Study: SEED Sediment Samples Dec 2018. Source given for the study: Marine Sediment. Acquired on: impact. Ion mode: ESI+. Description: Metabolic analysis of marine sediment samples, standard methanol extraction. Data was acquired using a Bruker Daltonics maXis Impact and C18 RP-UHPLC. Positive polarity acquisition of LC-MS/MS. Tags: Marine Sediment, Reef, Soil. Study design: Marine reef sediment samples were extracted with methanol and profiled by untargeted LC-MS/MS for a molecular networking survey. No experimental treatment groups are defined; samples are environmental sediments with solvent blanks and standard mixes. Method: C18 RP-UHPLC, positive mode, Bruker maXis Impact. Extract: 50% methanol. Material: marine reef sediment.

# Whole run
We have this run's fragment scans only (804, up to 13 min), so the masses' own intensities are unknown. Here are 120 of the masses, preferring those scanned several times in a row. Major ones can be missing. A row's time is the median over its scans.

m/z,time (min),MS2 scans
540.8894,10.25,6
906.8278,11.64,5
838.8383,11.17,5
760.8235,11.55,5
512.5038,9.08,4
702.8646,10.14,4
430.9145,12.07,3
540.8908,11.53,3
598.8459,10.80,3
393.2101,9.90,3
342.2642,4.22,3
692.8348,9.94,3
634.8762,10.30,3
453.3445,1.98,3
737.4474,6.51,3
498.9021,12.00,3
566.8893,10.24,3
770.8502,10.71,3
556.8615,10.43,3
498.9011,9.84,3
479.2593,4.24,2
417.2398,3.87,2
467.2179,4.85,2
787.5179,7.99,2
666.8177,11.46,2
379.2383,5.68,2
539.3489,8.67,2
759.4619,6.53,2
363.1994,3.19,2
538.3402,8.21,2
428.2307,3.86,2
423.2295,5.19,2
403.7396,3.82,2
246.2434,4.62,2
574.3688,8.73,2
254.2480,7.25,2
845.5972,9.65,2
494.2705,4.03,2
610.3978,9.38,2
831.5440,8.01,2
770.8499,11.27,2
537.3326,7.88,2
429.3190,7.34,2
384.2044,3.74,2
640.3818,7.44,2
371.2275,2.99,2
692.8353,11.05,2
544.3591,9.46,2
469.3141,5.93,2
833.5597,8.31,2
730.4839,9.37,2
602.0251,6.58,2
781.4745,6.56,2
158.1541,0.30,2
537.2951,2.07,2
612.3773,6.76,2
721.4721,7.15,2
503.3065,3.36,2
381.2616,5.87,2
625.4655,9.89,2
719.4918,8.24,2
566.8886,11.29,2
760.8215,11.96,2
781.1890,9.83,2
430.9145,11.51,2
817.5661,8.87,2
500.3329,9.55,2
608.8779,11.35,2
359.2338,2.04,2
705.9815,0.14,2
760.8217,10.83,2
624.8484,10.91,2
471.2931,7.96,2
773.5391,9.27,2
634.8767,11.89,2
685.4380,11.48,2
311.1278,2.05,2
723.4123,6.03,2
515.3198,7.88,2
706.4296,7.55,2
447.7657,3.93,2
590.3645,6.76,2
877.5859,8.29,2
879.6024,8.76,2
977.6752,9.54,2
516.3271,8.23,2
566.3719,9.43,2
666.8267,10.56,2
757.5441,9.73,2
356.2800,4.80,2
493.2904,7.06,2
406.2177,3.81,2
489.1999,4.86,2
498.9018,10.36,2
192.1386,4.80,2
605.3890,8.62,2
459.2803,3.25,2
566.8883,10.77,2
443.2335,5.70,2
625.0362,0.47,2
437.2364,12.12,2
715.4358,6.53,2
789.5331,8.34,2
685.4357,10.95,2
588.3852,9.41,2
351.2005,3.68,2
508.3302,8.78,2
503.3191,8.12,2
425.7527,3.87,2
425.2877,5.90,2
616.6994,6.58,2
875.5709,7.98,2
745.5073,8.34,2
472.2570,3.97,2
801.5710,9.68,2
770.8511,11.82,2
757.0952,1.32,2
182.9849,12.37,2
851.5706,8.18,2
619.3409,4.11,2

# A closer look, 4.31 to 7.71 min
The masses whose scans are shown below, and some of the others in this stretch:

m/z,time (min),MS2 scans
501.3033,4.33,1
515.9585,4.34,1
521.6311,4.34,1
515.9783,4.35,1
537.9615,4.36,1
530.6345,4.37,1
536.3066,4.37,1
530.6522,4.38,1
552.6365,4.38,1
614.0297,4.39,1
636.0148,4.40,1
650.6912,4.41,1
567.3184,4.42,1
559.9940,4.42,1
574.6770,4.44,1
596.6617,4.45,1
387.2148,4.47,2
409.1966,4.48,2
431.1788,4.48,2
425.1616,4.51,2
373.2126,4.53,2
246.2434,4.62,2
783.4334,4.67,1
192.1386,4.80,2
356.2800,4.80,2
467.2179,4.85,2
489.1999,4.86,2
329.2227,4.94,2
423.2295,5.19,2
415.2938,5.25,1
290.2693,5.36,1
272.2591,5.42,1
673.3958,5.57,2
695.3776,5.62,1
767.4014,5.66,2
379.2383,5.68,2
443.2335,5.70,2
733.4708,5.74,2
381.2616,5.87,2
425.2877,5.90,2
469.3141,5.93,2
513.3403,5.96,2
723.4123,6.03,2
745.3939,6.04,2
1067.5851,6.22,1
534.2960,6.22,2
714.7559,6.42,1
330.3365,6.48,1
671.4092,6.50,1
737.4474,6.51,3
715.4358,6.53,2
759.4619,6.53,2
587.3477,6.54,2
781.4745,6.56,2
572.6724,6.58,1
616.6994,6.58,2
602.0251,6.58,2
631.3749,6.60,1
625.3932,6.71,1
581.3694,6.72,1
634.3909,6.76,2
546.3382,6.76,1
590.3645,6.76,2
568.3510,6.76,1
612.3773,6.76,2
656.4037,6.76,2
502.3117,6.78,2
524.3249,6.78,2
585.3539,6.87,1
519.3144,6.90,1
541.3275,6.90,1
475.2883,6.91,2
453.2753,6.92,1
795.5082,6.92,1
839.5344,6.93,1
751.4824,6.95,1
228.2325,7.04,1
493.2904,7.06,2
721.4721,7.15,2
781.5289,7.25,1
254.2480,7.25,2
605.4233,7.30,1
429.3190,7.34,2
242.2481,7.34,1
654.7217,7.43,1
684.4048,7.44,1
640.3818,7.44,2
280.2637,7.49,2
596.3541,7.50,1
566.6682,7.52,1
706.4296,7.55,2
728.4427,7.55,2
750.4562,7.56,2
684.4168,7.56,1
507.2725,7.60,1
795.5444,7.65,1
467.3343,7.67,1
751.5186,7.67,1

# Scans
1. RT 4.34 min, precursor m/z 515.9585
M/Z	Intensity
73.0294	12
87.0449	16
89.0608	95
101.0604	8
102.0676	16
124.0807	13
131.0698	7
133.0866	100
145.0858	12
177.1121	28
By mass alone: 145.0858 C7H13O3+, 131.0698 C6H11O3+. No confident formula. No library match.

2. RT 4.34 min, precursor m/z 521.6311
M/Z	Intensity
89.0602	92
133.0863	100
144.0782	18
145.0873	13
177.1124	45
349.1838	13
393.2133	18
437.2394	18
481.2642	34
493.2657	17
By mass alone: 133.0863 C6H13O3+, 89.0602 C4H9O2+. Commonly read as 133.0863 (polyethylene glycol unit), 89.0602 (polyethylene glycol unit), though other structures fit. No confident formula. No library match.

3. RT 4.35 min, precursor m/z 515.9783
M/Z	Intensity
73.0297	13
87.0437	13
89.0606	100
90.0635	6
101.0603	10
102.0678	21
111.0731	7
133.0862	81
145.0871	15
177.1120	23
By mass alone: 133.0862 C6H13O3+, 87.0437 C4H7O2+. Commonly read as 133.0862 (polyethylene glycol unit), though other structures fit. No confident formula. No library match.

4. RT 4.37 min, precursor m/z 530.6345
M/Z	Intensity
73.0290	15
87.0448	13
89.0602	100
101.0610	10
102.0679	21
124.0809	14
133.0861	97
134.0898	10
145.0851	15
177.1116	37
By mass alone: 133.0861 C6H13O3+, 89.0602 C4H9O2+. Commonly read as 133.0861 (polyethylene glycol unit), 89.0602 (polyethylene glycol unit), though other structures fit. No confident formula. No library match.

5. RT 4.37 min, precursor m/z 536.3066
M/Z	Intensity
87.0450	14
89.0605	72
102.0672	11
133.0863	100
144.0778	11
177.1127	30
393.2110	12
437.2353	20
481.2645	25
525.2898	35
Best ion formula, uncertain: C23H47NNaO11+. This ion alone may not settle the call.
Fragment ions: 89.0605: C4H9O2+; 133.0863: C6H13O3+; 177.1127: C8H17O4+; 393.2110: C18H33O9+; 437.2353: C18H38NaO10+ (C5H9NO lost); 481.2645: C22H41O11+

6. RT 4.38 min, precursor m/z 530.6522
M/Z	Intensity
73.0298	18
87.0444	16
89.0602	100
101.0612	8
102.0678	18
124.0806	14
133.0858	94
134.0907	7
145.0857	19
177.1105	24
By mass alone: 145.0857 C7H13O3+, 133.0858 C6H13O3+, 89.0602 C4H9O2+, 87.0444 C4H7O2+. Commonly read as 133.0858 (polyethylene glycol unit), 89.0602 (polyethylene glycol unit), though other structures fit. No confident formula. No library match.

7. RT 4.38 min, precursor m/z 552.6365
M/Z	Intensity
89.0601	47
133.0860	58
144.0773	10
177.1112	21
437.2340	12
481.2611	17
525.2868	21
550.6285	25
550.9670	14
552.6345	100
By mass alone: 133.0860 C6H13O3+, 89.0601 C4H9O2+. Commonly read as 133.0860 (polyethylene glycol unit), 89.0601 (polyethylene glycol unit), though other structures fit. No confident formula. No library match.

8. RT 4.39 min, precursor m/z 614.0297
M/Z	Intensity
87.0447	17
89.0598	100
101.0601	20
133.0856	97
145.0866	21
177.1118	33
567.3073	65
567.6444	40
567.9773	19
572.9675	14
By mass alone: 133.0856 C6H13O3+, 101.0601 C5H9O2+, 89.0598 C4H9O2+. Commonly read as 133.0856 (polyethylene glycol unit), 89.0598 (polyethylene glycol unit), though other structures fit. No confident formula. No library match.

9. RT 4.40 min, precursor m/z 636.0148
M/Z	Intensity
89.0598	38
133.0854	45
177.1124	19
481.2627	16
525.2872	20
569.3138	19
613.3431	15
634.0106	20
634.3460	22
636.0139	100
By mass alone: 133.0854 C6H13O3+, 89.0598 C4H9O2+. Commonly read as 133.0854 (polyethylene glycol unit), 89.0598 (polyethylene glycol unit), though other structures fit. No confident formula. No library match.

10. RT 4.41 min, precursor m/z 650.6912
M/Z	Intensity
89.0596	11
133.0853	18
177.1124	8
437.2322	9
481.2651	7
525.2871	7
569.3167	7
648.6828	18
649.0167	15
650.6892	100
By mass alone: 89.0596 C4H9O2+. Commonly read as 89.0596 (polyethylene glycol unit), though other structures fit. No confident formula. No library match.

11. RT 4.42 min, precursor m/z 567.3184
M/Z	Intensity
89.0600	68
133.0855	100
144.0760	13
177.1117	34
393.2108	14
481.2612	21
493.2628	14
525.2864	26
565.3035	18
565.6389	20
Best ion formula, uncertain: C25H52NaO10S+. This spectrum alone may not be enough to confirm it.
Fragment ions: 89.0600: C4H9O2+; 133.0855: C6H13O3+; 177.1117: C8H17O4+
Ranked candidates for C25H52O10S [M+Na]+: 0.28 CCCCCCCCCCCCCOCCOCCOCCOCCOCCOCCOS(=O)(=O)O; 0.72 not listed

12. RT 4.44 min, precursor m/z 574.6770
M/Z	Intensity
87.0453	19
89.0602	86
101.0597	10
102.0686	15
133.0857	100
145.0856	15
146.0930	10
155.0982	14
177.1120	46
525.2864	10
By mass alone: 145.0856 C7H13O3+, 133.0857 C6H13O3+, 101.0597 C5H9O2+, 89.0602 C4H9O2+. Commonly read as 133.0857 (polyethylene glycol unit), 89.0602 (polyethylene glycol unit), though other structures fit. No confident formula. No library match.

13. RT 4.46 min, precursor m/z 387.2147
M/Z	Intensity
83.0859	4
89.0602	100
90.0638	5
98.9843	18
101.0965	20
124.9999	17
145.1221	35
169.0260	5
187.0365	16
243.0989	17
Likely bis[2-(2-butoxyethoxy)ethyl] hydrogen phosphate, CCCCOCCOCCOP(=O)(O)OCCOCCOCCCC (C16H35O8P, [M+H]+). Class: Organic phosphoric acids and derivatives.
Fragment ions: 89.0602: C4H9O2+; 98.9843: H4O4P+; 101.0965: C6H13O+; 124.9999: C2H6O4P+; 145.1221: C8H17O2+; 169.0260: C4H10O5P+; 187.0365: C4H12O6P+; 243.0989: C8H20O6P+ (C8H16O2 lost)
Ranked candidates for C16H35O8P [M+H]+: 0.70 bis[2-(2-butoxyethoxy)ethyl] hydrogen phosphate, CCCCOCCOCCOP(=O)(O)OCCOCCOCCCC; 0.30 not listed

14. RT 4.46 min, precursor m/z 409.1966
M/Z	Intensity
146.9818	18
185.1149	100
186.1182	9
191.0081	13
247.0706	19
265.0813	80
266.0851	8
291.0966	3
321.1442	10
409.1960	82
Appears at about the same time as scan 13, and the two masses fit one molecule, C16H35O8P, as [M+H]+ there and [M+Na]+ here. [M+Na]+ of C16H35O8P; best candidate, uncertain: bis[2-(2-butoxyethoxy)ethyl] hydrogen phosphate, CCCCOCCOCCOP(=O)(O)OCCOCCOCCCC. Class: Organic phosphoric acids and derivatives.
Fragment ions: 146.9818: C2H5NaO4P+; 185.1149: C8H18NaO3+; 191.0081: C4H9NaO5P+; 247.0706: C8H17NaO5P+ (C8H18O3 lost); 265.0813: C8H19NaO6P+ (C8H16O2 lost); 321.1442: C12H27NaO6P+ (C4H8O2 lost); 409.1960: precursor
Ranked candidates for C16H35O8P [M+Na]+: 0.69 bis[2-(2-butoxyethoxy)ethyl] hydrogen phosphate, CCCCOCCOCCOP(=O)(O)OCCOCCOCCCC; 0.31 not listed

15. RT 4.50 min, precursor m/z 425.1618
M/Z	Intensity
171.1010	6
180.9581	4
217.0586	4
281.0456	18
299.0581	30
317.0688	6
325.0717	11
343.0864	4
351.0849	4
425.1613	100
Reads as metal adduct ion.

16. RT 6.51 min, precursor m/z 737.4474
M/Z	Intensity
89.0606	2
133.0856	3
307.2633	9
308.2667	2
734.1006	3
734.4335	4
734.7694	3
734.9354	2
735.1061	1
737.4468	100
By mass alone: 133.0856 C6H13O3+. Commonly read as 133.0856 (polyethylene glycol unit), though other structures fit. No confident formula. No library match.

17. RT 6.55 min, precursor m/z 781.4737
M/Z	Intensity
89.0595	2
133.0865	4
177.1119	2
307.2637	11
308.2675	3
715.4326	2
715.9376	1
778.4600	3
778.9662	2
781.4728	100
Best ion formula, uncertain: C42H69O13+. A better scan would help confirm this.
Fragment ions: 89.0595: C4H9O2+; 133.0865: C6H13O3+; 177.1119: C8H17O4+; 307.2637: C20H35O2+

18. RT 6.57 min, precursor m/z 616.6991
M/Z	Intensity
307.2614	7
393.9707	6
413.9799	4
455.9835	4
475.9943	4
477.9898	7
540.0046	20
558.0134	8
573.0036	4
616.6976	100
No confident formula. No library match.

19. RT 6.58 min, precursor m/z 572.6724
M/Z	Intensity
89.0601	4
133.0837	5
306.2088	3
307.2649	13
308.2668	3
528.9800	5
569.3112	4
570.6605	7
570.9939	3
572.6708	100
By mass alone: 89.0601 C4H9O2+. Commonly read as 89.0601 (polyethylene glycol unit), though other structures fit. No confident formula. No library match.

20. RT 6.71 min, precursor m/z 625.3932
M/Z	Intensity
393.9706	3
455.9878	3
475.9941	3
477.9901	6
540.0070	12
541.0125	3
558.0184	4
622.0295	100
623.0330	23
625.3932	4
Best ion formula, uncertain: C34H57O10+. This spectrum alone may not be enough to confirm it. Some main peaks are unassigned, so the spectrum may be mixed.

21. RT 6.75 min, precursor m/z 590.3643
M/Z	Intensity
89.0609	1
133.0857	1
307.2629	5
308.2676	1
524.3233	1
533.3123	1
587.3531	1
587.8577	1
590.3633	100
By mass alone: 133.0857 C6H13O3+. Commonly read as 133.0857 (polyethylene glycol unit), though other structures fit. Candidate ion formulas, none certain: C31H53NNaO8+, score 0.12. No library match.

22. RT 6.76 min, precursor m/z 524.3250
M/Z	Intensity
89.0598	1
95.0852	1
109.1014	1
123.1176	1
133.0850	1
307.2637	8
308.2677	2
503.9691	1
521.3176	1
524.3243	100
By mass alone: 109.1014 C8H13+, 95.0852 C7H11+, 89.0598 C4H9O2+. Commonly read as 89.0598 (polyethylene glycol unit), though other structures fit. No confident formula. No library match.

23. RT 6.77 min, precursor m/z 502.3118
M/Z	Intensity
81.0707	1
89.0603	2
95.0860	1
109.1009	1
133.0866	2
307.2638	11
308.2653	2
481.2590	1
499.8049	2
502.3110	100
By mass alone: 109.1009 C8H13+, 95.0860 C7H11+. No confident formula. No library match.

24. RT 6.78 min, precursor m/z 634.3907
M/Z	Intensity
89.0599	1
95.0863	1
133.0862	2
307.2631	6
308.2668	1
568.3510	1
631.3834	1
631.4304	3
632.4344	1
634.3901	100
By mass alone: 133.0862 C6H13O3+, 89.0599 C4H9O2+. Commonly read as 133.0862 (polyethylene glycol unit), 89.0599 (polyethylene glycol unit), though other structures fit. No confident formula. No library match.

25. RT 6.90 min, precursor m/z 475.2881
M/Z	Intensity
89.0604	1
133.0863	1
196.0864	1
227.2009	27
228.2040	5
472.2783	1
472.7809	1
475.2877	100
Candidate ion formulas, none certain: C28H43O4S+, score 0.10; C22H44NaO9+, score 0.09. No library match.

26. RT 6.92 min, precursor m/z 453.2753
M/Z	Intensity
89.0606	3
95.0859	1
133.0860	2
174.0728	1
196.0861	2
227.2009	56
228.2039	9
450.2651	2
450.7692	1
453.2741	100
[M+H]+ of C27H36N2O4; best candidate, uncertain: Repaglinide, CCOc1cc(CC(=O)NC(CC(C)C)c2ccccc2N2CCCCC2)ccc1C(=O)O. A better scan would help confirm this.
Fragment ions: 227.2009: C14H27O2+
Ranked candidates for C27H36N2O4 [M+H]+: 0.56 Repaglinide, CCOc1cc(CC(=O)NC(CC(C)C)c2ccccc2N2CCCCC2)ccc1C(=O)O; 0.44 not listed

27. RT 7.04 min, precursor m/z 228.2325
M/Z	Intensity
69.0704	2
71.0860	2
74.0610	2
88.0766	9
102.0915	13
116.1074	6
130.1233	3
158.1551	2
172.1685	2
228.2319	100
[M+H]+ of C14H29NO; probably Tetradecanamide, CCCCCCCCCCCCCC(N)=O or a near isomer. Class: Fatty Acyls. A better scan would help confirm this.
Fragment ions: 69.0704: C5H9+ (C9H21NO lost); 71.0860: C5H11+ (C9H19NO lost); 102.0915: C5H12NO+ (C9H18 lost); 116.1074: C6H14NO+ (C8H16 lost); 130.1233: C7H16NO+ (C7H14 lost); 172.1685: C10H22NO+ (C4H8 lost); 228.2319: precursor

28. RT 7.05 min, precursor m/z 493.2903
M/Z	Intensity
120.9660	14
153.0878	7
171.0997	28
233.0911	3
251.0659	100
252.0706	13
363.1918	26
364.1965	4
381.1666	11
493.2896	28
Ion C22H47NaO8P+, likely [M+Na]+ of C22H47O8P; structure open.
Fragment ions: 153.0878: C7H14NaO2+; 171.0997: C7H16NaO3+; 251.0659: C7H17NaO6P+; 493.2896: precursor

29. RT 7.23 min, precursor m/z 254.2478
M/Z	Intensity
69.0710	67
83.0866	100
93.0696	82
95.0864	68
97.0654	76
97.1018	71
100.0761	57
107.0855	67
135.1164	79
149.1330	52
Ion formula C16H32NO+; adduct and structure open. Class: Fatty Acyls.
Fragment ions: 93.0696: C7H9+; 95.0864: C7H11+ (C9H21NO lost); 97.0654: C6H9O+ (C10H23N lost); 97.1018: C7H13+ (C9H19NO lost); 100.0761: C5H10NO+ (C11H22 lost); 107.0855: C8H11+; 135.1164: C10H15+

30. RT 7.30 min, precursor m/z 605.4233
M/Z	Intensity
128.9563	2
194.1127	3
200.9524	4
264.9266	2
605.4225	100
Best ion formula, uncertain: C30H62NaO10+. This ion alone may not settle the call.

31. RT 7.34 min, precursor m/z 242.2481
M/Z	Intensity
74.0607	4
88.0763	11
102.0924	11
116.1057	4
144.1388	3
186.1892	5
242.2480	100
Ion formula C15H32NO+; adduct and structure open. A better scan would help confirm this.

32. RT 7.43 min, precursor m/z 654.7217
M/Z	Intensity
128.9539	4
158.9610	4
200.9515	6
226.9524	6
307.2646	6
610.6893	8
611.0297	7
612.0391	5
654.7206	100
Reads as inorganic or metal-containing ion.

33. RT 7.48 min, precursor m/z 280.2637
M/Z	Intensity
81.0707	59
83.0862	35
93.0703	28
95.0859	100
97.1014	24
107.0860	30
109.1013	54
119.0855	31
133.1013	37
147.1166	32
A weak lead: FA 18:2 amide, C18H33NO, [M+H]+.
Fragment ions: 81.0707: C6H9+ (C12H25NO lost); 83.0862: C6H11+ (C12H23NO lost); 93.0703: C7H9+ (C11H25NO lost); 95.0859: C7H11+ (C11H23NO lost); 97.1014: C7H13+ (C11H21NO lost); 107.0860: C8H11+ (C10H23NO lost); 109.1013: C8H13+ (C10H21NO lost); 119.0855: C9H11+; 133.1013: C10H13+; 147.1166: C11H15+

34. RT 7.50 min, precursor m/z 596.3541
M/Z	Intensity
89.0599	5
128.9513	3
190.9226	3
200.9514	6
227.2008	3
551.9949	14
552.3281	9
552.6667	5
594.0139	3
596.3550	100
By mass alone: 89.0599 C4H9O2+. Commonly read as 89.0599 (polyethylene glycol unit), though other structures fit. No confident formula. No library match.

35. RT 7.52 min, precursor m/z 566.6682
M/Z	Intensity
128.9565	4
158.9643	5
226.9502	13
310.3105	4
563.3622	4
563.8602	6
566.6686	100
Reads as inorganic or metal-containing ion.

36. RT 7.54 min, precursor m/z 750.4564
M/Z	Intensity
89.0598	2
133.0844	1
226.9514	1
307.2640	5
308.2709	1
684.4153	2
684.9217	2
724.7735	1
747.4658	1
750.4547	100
By mass alone: 89.0598 C4H9O2+. Commonly read as 89.0598 (polyethylene glycol unit), though other structures fit. No confident formula. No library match.

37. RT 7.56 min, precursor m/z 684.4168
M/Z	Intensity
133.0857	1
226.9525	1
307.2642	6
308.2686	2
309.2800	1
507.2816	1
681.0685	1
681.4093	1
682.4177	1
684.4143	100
By mass alone: 133.0857 C6H13O3+. Commonly read as 133.0857 (polyethylene glycol unit), though other structures fit. No confident formula. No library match.

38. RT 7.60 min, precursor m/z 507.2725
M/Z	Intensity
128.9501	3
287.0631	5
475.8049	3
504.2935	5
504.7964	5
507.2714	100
Ion formula C29H40NaO6+; adduct and structure open. This ion alone may not settle the call.

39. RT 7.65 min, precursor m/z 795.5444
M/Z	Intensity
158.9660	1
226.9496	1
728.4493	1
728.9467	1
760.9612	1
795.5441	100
Best ion formula, uncertain: C39H80NaO14+. This ion alone may not settle the call.

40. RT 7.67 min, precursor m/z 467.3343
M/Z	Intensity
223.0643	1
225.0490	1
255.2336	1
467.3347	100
Reads as siloxane background ion. A better scan would help confirm this.

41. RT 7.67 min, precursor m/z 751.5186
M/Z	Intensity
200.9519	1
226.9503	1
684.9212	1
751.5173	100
Ion formula C37H76NaO13+; adduct and structure open. This ion alone may not settle the call.

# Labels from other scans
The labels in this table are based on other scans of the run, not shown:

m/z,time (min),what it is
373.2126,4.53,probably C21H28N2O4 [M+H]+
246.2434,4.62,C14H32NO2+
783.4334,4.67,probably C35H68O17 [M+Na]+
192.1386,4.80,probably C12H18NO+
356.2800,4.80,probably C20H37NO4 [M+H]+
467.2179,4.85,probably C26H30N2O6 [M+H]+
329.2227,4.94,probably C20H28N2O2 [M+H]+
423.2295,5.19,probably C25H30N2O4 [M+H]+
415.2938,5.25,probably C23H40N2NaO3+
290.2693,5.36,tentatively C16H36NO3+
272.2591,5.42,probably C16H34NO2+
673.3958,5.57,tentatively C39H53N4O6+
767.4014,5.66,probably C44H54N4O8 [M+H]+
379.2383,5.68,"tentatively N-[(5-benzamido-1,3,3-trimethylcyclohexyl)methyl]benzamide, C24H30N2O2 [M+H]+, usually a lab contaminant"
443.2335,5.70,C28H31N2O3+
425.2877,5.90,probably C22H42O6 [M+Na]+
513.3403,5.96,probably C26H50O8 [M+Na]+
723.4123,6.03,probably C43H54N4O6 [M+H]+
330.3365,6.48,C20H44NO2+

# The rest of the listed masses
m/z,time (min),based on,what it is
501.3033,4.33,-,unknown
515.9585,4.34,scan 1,unknown
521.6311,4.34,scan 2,unknown
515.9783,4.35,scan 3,unknown
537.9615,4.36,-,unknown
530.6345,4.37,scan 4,unknown
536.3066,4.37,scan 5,tentatively C23H47NNaO11+
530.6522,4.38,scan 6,unknown
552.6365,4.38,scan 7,unknown
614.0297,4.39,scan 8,unknown
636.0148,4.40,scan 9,unknown
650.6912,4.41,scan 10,unknown
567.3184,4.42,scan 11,tentatively C25H52NaO10S+
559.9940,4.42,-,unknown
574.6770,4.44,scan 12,unknown
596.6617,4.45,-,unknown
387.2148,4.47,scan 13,"likely bis[2-(2-butoxyethoxy)ethyl] hydrogen phosphate, C16H35O8P [M+H]+, usually a lab contaminant"
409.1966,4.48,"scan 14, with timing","probably [M+Na]+ of the molecule that gives 387.2148 (C16H35O8P), usually a lab contaminant"
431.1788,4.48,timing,"probably [M+2Na-H]+ of the molecule that gives 387.2148 (C16H35O8P), usually a lab contaminant"
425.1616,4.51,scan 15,probably a metal adduct ion
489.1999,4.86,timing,probably [M+Na]+ of the molecule that gives 467.2179 (C26H30N2O6)
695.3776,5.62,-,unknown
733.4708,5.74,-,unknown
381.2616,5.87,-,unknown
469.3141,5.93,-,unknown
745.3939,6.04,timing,probably [M+Na]+ of the molecule that gives 723.4123 (C43H54N4O6)
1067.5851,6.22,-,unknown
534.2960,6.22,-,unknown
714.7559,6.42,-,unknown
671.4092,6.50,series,"probably an ethoxylated polymer, in a series with steps of C2H4O"
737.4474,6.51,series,"probably an ethoxylated polymer, in a series with steps of C2H4O"
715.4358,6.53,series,"probably an ethoxylated polymer, in a series with steps of C2H4O"
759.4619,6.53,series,"probably an ethoxylated polymer, in a series with steps of C2H4O"
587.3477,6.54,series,"probably an ethoxylated polymer, in a series with steps of C2H4O"
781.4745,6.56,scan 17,"tentatively C42H69O13+, in a PEG-type series, so probably a contaminant"
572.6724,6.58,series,"probably an ethoxylated polymer, in a series with steps of C2H4O"
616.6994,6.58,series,"probably an ethoxylated polymer, in a series with steps of C2H4O"
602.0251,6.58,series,"probably an ethoxylated polymer, in a series with steps of C2H4O"
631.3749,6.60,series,"probably an ethoxylated polymer, in a series with steps of C2H4O"
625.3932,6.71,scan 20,tentatively C34H57O10+ (the spectrum may be mixed)
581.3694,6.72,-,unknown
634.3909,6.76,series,"probably an ethoxylated polymer, in a series with steps of C2H4O"
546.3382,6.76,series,"probably an ethoxylated polymer, in a series with steps of C2H4O"
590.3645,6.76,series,"probably an ethoxylated polymer, in a series with steps of C2H4O"
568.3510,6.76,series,"probably an ethoxylated polymer, in a series with steps of C2H4O"
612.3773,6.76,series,"probably an ethoxylated polymer, in a series with steps of C2H4O"
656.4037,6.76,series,"probably an ethoxylated polymer, in a series with steps of C2H4O"
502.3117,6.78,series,"probably an ethoxylated polymer, in a series with steps of C2H4O"
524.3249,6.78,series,"probably an ethoxylated polymer, in a series with steps of C2H4O"
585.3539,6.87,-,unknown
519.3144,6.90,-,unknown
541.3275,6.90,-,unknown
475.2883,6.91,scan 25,unknown
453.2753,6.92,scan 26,"tentatively Repaglinide, C27H36N2O4 [M+H]+"
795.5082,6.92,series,"probably an ethoxylated polymer, in a series with steps of C2H4O"
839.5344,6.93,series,"probably an ethoxylated polymer, in a series with steps of C2H4O"
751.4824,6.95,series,"probably an ethoxylated polymer, in a series with steps of C2H4O"
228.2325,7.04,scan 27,"likely Tetradecanamide or an isomer, C14H29NO [M+H]+, usually a lab contaminant"
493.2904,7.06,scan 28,probably C22H47O8P [M+Na]+
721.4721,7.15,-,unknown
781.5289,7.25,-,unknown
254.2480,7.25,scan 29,C16H32NO+
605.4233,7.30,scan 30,tentatively C30H62NaO10+
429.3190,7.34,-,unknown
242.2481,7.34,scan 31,probably C15H32NO+
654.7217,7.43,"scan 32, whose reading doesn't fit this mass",unknown
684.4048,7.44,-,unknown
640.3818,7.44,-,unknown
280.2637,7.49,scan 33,"tentatively FA 18:2 amide, C18H33NO [M+H]+"
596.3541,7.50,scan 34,unknown
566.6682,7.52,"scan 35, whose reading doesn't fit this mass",unknown
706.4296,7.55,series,"probably an ethoxylated polymer, in a series with steps of C2H4O"
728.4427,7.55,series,"probably an ethoxylated polymer, in a series with steps of C2H4O"
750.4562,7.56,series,"probably an ethoxylated polymer, in a series with steps of C2H4O"
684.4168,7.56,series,"probably an ethoxylated polymer, in a series with steps of C2H4O"
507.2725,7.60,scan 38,probably C29H40NaO6+
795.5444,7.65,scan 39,tentatively C39H80NaO14+
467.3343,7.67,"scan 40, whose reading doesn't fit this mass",unknown
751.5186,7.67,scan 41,probably C37H76NaO13+

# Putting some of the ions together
- At 4.47 min, 3 masses probably come from one molecule, likely bis[2-(2-butoxyethoxy)ethyl] hydrogen phosphate (C16H35O8P), usually a lab contaminant: 387.2148 [M+H]+, 409.1966 [M+Na]+ and 431.1788 [M+2Na-H]+.
- At 4.85 min, 2 masses probably come from one molecule, C26H30N2O6: 467.2179 [M+H]+ and 489.1999 [M+Na]+.
- At 6.03 min, 2 masses probably come from one molecule, C43H54N4O6: 723.4123 [M+H]+ and 745.3939 [M+Na]+.